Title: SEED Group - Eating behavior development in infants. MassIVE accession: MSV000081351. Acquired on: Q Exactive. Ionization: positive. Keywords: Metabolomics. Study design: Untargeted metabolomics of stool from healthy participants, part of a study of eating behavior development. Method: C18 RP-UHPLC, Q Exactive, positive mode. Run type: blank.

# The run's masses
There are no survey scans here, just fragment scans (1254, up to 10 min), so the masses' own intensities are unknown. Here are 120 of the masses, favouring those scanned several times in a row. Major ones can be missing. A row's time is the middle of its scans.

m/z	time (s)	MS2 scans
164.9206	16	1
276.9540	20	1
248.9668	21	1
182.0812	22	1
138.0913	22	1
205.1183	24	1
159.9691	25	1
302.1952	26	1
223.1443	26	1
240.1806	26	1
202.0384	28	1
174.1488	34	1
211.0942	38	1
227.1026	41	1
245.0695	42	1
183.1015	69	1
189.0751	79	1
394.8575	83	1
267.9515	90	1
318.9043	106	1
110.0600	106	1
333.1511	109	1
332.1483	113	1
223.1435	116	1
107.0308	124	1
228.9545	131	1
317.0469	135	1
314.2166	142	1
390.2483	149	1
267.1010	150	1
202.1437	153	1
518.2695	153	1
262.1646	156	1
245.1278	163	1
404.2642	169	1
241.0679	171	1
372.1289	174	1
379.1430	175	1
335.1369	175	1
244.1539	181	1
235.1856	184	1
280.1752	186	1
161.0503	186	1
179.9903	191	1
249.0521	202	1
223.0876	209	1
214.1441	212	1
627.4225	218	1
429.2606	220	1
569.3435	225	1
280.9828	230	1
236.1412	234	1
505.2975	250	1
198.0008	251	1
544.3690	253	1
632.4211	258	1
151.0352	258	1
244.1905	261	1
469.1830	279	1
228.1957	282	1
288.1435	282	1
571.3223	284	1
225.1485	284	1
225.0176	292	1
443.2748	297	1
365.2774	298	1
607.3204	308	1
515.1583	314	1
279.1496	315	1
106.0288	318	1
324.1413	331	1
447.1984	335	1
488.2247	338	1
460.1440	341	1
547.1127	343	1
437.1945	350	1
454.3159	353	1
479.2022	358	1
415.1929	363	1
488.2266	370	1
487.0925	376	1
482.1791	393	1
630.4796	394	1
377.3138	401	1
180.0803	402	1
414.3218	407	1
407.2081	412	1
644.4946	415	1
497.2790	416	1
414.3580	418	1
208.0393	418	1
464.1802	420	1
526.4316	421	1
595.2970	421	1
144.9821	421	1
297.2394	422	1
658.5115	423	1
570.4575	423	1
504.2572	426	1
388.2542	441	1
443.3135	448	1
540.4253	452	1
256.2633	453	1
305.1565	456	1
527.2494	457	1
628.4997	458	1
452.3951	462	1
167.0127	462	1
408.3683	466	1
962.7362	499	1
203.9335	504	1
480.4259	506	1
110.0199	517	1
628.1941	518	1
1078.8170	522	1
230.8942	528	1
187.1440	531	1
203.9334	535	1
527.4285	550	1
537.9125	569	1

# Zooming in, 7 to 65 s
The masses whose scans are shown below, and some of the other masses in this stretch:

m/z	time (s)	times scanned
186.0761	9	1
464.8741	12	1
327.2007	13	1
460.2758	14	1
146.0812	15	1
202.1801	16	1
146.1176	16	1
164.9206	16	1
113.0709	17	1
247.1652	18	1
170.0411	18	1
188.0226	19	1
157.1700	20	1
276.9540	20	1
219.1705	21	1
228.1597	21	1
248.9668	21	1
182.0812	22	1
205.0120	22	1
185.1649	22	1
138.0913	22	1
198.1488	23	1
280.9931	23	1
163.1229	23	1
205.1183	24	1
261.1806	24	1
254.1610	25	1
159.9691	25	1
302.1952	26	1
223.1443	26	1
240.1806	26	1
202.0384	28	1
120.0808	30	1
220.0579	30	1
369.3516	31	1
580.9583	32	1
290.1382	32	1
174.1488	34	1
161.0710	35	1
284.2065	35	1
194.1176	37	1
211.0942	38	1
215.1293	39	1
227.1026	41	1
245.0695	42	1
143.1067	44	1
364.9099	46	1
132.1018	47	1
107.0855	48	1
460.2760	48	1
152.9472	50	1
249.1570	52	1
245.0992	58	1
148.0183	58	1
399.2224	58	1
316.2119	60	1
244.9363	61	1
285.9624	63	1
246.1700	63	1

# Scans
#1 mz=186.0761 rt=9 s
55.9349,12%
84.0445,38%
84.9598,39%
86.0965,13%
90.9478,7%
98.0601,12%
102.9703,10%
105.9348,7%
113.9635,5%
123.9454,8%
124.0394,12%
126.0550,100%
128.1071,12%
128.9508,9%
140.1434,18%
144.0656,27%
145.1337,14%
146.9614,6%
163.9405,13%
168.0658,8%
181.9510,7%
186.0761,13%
The ion is C8H12NO4+. Estimated probability 1.00.
Ranked candidates for C8H13NO5 [M+H-H2O]+: 0.17 CC(=O)NC1C2OCC(O2)C(O)C1O; 0.83 other
Fragment ions: 84.0445: C4H6NO+; 86.0965: C5H12N+ (C3O4 lost); 98.0601: C5H8NO+ (C3H4O3 lost); 124.0394: C6H6NO2+ (C2H6O2 lost); 126.0550: C6H8NO2+ (C2H4O2 lost); 144.0656: C6H10NO3+ (C2H2O lost); 168.0658: C8H10NO3+ (H2O lost); 186.0761: C8H12NO4+ (precursor)

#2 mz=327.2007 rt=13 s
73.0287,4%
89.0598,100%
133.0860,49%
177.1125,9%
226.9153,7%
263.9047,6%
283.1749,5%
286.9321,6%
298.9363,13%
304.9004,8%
Best structure, with high confidence: heptaethylene glycol, OCCOCCOCCOCCOCCOCCOCCO (C14H30O8, [M+H]+). Estimated probability 0.96. Likely class: Organooxygen compounds.
Ranked candidates for C14H30O8 [M+H]+: 0.96 heptaethylene glycol, OCCOCCOCCOCCOCCOCCOCCO; 0.04 other
Fragment ions: 89.0598: C4H9O2+ (*CCOCCO); 133.0860: C6H13O3+ (*CCOCCOCCO); 177.1125: C8H17O4+ (*CCOCCOCCOCCO); 283.1749: C12H27O7+ (C2H4O lost)

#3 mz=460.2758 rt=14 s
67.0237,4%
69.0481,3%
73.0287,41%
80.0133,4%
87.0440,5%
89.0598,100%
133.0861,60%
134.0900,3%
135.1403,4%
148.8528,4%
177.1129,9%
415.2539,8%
Ion C19H42NO11+, likely [M+NH4]+ of C19H38O11; structure open. Estimated probability 0.96. Likely class: Carboxylic acids and derivatives.
Ranked candidates for C19H38O11 [M+NH4]+: 0.21 O=COCCOCCOCCOCCOCCOCCOCCOCCOCCO (in silico); 0.79 other
Fragment ions: 73.0287: C3H5O2+; 87.0440: C4H7O2+; 89.0598: C4H9O2+; 133.0861: C6H13O3+; 177.1129: C8H17O4+; 415.2539: C18H39O10+ (CH3NO lost)

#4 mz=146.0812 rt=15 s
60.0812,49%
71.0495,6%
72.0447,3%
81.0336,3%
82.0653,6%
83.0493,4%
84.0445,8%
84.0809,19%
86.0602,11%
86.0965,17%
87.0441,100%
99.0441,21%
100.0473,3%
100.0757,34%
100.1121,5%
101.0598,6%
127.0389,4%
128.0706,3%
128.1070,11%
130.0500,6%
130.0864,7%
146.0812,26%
The ion is C6H12NO3+. Estimated probability 1.00.
Fragment ions: 60.0812: C3H10N+ (C3H2O3 lost); 71.0495: C4H7O+ (C2H5NO2 lost); 82.0653: C5H8N+ (CH2O2 + H2O lost); 84.0445: C4H6NO+ (C2H6O2 lost); 84.0809: C5H10N+ (CH2O3 lost); 86.0602: C4H8NO+ (C2H4O2 lost); 87.0441: C4H7O2+ (C2H5NO lost); 99.0441: C5H7O2+ (CH5NO lost); 100.0757: C5H10NO+ (CH2O2 lost); 101.0598: C5H9O2+ (CH3NO lost); 130.0500: C5H8NO3+ (CH4 lost); 146.0812: C6H12NO3+ (precursor)

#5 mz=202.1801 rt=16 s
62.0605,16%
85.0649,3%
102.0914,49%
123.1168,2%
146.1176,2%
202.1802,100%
Neutral formula C11H23NO2 ([M+H]+); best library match 4-Hydroxy-1-(2-hydroxyethyl)-2,2,6,6-tetramethylpiperidine, SMILES CC1(C)CC(O)CC(C)(C)N1CCO.
Fragment ions: 62.0605: C2H8NO+; 85.0649: C5H9O+; 102.0914: C5H12NO+; 123.1168: C9H15+; 146.1176: C7H16NO2+ (C4H8 lost); 202.1802: C11H24NO2+ (precursor)

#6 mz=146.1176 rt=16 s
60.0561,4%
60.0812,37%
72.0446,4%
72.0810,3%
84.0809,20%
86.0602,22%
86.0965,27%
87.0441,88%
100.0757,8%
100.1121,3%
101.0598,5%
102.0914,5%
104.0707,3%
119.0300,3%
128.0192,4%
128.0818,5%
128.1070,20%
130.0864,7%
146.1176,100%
The ion is C7H16NO2+. Estimated probability 1.00.
Fragment ions: 60.0812: C3H10N+ (C4H6O2 lost); 72.0446: C3H6NO+ (C4H10O lost); 84.0809: C5H10N+ (C2H6O2 lost); 86.0602: C4H8NO+ (C3H8O lost); 86.0965: C5H12N+ (C2H4O2 lost); 87.0441: C4H7O2+ (C3H9N lost); 100.0757: C5H10NO+ (C2H6O lost); 101.0598: C5H9O2+ (C2H7N lost); 102.0914: C5H12NO+ (C2H4O lost); 128.1070: C7H14NO+ (H2O lost); 130.0864: C6H12NO2+ (CH4 lost); 146.1176: C7H16NO2+ (precursor)

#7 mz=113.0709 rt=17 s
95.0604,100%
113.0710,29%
Ion C5H9N2O+, likely [M+H]+ of C5H8N2O; structure open. Estimated probability 0.97. Likely class: Azoles.
Ranked candidates for C5H8N2O [M+H]+: 0.25 OCCc1c[nH]cn1; 0.75 other
Fragment ions: 95.0604: C5H7N2+ (H2O lost); 113.0710: C5H9N2O+ (precursor)

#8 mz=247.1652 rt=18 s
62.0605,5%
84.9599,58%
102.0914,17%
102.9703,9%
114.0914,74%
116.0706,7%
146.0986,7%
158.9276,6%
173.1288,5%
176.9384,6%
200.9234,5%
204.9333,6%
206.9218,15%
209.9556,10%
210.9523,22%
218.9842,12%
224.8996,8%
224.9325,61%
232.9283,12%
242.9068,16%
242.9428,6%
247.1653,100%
Ion C11H23N2O4+, likely [M+H]+ of C11H22N2O4; structure open.

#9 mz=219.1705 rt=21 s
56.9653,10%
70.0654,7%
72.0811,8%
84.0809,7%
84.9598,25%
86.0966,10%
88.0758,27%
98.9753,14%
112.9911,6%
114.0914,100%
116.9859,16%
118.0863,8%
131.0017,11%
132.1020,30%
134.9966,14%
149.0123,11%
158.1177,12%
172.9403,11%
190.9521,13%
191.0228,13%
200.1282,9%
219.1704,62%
Ion C10H23N2O3+, likely [M+H]+ of C10H22N2O3; structure open. Estimated probability 0.82.
Fragment ions: 70.0654: C4H8N+; 72.0811: C4H10N+; 84.0809: C5H10N+; 86.0966: C5H12N+; 88.0758: C4H10NO+; 114.0914: C6H12NO+; 118.0863: C5H12NO2+; 132.1020: C6H14NO2+ (C4H9NO lost); 158.1177: C8H16NO2+ (C2H7NO lost); 219.1704: C10H23N2O3+ (precursor)

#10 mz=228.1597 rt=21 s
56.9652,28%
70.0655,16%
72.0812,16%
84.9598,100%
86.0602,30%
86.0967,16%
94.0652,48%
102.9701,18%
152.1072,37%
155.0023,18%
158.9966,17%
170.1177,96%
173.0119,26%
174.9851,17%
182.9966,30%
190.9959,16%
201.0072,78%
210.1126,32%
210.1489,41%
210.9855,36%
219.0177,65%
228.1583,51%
Best ion formula, uncertain: C12H22NO3+. Much of the strong signal is not assigned to this ion.

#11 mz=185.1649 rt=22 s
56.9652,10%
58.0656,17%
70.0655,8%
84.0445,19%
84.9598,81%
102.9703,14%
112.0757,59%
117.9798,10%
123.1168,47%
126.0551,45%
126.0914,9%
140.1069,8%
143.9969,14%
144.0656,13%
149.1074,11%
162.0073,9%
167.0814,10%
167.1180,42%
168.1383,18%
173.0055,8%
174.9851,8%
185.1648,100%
Best ion formula, uncertain: C10H21N2O+.

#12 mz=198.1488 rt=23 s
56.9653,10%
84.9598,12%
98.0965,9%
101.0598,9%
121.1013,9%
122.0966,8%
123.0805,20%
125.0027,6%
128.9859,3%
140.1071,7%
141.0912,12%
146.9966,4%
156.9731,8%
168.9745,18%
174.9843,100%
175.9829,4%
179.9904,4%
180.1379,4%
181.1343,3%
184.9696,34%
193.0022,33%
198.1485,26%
The ion is C11H20NO2+. Much of the strong signal is not assigned to this ion.

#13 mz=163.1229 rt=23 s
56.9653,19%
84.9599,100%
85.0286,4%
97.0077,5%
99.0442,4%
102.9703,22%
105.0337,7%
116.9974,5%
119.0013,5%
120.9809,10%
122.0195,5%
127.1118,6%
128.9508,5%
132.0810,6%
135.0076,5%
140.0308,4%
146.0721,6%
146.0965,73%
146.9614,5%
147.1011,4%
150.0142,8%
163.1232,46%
Best ion formula, uncertain: C10H15N2+. Much of the strong signal is not assigned to this ion.

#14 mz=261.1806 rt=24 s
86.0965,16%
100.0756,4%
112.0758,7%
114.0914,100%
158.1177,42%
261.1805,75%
Ion C12H25N2O4+, likely [M+H]+ of C12H24N2O4; structure open. Estimated probability 0.93.
Fragment ions: 86.0965: C5H12N+; 100.0756: C5H10NO+; 112.0758: C6H10NO+; 114.0914: C6H12NO+; 158.1177: C8H16NO2+; 261.1805: C12H25N2O4+ (precursor)

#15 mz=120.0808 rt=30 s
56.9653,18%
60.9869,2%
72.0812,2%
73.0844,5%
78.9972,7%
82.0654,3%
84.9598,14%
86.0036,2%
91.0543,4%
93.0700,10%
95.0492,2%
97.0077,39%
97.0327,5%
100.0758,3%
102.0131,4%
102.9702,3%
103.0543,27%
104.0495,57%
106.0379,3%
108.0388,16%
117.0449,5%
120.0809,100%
The ion is C8H10N+. Estimated probability 0.96.
Fragment ions: 82.0654: C5H8N+ (C3H2 lost); 91.0543: C7H7+ (CH3N lost); 93.0700: C7H9+ (HCN lost); 103.0543: C8H7+ (NH3 lost); 104.0495: C7H6N+ (CH4 lost); 120.0809: C8H10N+ (precursor)

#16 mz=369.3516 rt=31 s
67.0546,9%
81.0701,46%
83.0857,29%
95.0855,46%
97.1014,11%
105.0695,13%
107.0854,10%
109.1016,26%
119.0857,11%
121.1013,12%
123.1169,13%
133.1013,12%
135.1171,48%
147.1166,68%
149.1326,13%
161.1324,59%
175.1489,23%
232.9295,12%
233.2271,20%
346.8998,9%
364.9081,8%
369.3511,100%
The ion is C27H45+. Estimated probability 1.00. Likely class: Steroids and steroid derivatives.
Fragment ions: 67.0546: C5H7+; 81.0701: C6H9+; 83.0857: C6H11+; 95.0855: C7H11+; 97.1014: C7H13+; 105.0695: C8H9+; 107.0854: C8H11+; 109.1016: C8H13+; 119.0857: C9H11+; 121.1013: C9H13+; 123.1169: C9H15+; 133.1013: C10H13+; 135.1171: C10H15+; 147.1166: C11H15+; 149.1326: C11H17+; 161.1324: C12H17+; 175.1489: C13H19+; 233.2271: C17H29+; 369.3511: C27H45+ (precursor)

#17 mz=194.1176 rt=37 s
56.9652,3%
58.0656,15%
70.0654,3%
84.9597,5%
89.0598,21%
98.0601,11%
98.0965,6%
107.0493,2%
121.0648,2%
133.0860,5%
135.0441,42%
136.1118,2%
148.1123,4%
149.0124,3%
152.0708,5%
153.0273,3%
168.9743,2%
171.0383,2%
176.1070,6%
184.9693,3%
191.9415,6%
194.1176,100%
The ion is C11H16NO2+. Estimated probability 0.99.
Ranked candidates for C11H16NO2 [M]+: 0.06 C[N+](C)(C)CC(=O)c1ccc(O)cc1 (in silico); 0.04 (4-carboxyphenyl)methyl-trimethylazanium, C[N+](C)(C)Cc1ccc(C(=O)O)cc1; 0.90 other
Fragment ions: 58.0656: C3H8N+; 70.0654: C4H8N+; 98.0601: C5H8NO+ (C6H8O lost); 98.0965: C6H12N+ (C5H4O2 lost); 107.0493: C7H7O+ (C4H9NO lost); 121.0648: C8H9O+ (C3H7NO lost); 135.0441: C8H7O2+ (C3H9N lost); 136.1118: C9H14N+ (C2H2O2 lost); 148.1123: C10H14N+ (CH2O2 lost); 152.0708: C8H10NO2+ (C3H6 lost); 176.1070: C11H14NO+ (H2O lost); 194.1176: C11H16NO2+ (precursor)

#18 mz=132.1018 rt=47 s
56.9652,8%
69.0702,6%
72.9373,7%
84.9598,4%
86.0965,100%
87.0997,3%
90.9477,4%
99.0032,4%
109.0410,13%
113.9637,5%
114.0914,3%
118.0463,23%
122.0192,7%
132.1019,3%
Ion C6H14NO2+, likely [M+H]+ of C6H13NO2; structure open. Estimated probability 0.97. Likely class: Carboxylic acids and derivatives.
Ranked candidates for C6H13NO2 [M+H]+: 0.08 Leucine, CC(C)CC(N)C(=O)O; 0.04 Isoleucine, CCC(C)C(N)C(=O)O; 0.88 other
Fragment ions: 69.0702: C5H9+ (CH5NO2 lost); 86.0965: C5H12N+ (CH2O2 lost); 132.1019: C6H14NO2+ (precursor)

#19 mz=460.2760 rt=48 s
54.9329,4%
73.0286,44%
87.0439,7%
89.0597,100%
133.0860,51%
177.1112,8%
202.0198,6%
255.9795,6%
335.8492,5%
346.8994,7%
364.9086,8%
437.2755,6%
Ion C19H42NO11+, likely [M+NH4]+ of C19H38O11; structure open. Estimated probability 0.94. Likely class: Carboxylic acids and derivatives.
Ranked candidates for C19H38O11 [M+NH4]+: 0.21 O=COCCOCCOCCOCCOCCOCCOCCOCCOCCO (in silico); 0.79 other
Fragment ions: 73.0286: C3H5O2+; 87.0439: C4H7O2+; 89.0597: C4H9O2+; 133.0860: C6H13O3+; 177.1112: C8H17O4+; 202.0198: C3H8NO9+

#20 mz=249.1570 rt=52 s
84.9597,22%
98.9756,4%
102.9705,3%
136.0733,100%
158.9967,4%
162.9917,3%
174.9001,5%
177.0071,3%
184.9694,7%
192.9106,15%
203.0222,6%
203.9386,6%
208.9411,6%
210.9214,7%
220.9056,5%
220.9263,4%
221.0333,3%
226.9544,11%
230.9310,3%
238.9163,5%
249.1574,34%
The ion is C12H22N2NaO2+. Estimated probability 0.98.
Fragment ions: 136.0733: C6H11NNaO+; 249.1574: C12H22N2NaO2+ (precursor)

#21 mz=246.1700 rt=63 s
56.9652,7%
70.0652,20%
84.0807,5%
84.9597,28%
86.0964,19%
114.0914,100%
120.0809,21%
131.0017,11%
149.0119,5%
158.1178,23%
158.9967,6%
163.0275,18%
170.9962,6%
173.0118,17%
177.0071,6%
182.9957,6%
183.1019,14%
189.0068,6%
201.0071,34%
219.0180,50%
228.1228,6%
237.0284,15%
The ion is C12H24NO4+. Estimated probability 0.95.
Fragment ions: 70.0652: C4H8N+; 84.0807: C5H10N+; 86.0964: C5H12N+; 114.0914: C6H12NO+; 120.0809: C8H10N+; 158.1178: C8H16NO2+ (C4H8O2 lost); 183.1019: C10H15O3+

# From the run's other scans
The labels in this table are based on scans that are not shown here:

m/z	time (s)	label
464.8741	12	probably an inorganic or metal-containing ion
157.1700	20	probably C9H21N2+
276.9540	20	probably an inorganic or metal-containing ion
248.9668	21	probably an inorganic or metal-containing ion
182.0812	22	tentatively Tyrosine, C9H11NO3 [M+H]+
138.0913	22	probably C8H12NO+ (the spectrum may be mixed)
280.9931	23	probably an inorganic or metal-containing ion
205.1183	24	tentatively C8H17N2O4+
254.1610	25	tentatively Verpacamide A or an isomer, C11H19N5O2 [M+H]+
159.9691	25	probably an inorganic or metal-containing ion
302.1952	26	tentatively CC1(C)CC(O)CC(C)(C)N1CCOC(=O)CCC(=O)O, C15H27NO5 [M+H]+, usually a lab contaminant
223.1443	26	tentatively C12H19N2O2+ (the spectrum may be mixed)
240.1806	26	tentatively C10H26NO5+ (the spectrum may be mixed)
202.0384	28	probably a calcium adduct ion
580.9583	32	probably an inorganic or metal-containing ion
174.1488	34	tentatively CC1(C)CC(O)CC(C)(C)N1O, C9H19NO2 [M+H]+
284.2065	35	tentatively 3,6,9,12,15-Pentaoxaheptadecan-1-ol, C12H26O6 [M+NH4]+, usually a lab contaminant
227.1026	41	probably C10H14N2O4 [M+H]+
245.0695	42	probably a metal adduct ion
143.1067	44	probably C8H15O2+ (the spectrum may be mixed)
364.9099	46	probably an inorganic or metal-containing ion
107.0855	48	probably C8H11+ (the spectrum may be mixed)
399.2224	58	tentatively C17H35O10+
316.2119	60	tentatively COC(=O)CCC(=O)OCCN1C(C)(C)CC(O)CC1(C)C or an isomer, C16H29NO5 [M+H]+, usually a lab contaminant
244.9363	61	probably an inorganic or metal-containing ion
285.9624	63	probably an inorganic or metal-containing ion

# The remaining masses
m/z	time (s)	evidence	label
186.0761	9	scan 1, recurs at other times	C8H12NO4+ (perhaps background, or a peak's tail)
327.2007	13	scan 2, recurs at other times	heptaethylene glycol, C14H30O8 [M+H]+, usually a lab contaminant (perhaps background, or a peak's tail)
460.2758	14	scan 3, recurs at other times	probably C19H38O11 [M+NH4]+ (perhaps background, or a peak's tail)
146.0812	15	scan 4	C6H12NO3+
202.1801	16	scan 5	putatively 4-Hydroxy-1-(2-hydroxyethyl)-2,2,6,6-tetramethylpiperidine, C11H23NO2 [M+H]+, usually a lab contaminant
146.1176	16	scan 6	C7H16NO2+
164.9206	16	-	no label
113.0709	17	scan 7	probably C5H8N2O [M+H]+
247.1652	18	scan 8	probably C11H22N2O4 [M+H]+
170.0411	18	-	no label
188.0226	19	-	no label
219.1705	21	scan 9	probably C10H22N2O3 [M+H]+
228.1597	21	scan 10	tentatively C12H22NO3+ (the spectrum may be mixed)
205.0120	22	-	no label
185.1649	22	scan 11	tentatively C10H21N2O+
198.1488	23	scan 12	probably C11H20NO2+ (the spectrum may be mixed)
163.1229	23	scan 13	tentatively C10H15N2+ (the spectrum may be mixed)
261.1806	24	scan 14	probably C12H24N2O4 [M+H]+
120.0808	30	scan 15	C8H10N+
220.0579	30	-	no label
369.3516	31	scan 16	C27H45+
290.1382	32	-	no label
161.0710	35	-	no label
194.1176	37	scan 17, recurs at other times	C11H16NO2+ (perhaps background, or a peak's tail)
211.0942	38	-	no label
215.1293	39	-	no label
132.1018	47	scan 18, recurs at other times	probably C6H13NO2 [M+H]+ (perhaps background, or a peak's tail)
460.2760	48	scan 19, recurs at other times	probably C19H38O11 [M+NH4]+ (perhaps background, or a peak's tail)
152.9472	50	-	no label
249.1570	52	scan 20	C12H22N2NaO2+
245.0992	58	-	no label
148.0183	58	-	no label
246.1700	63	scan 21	C12H24NO4+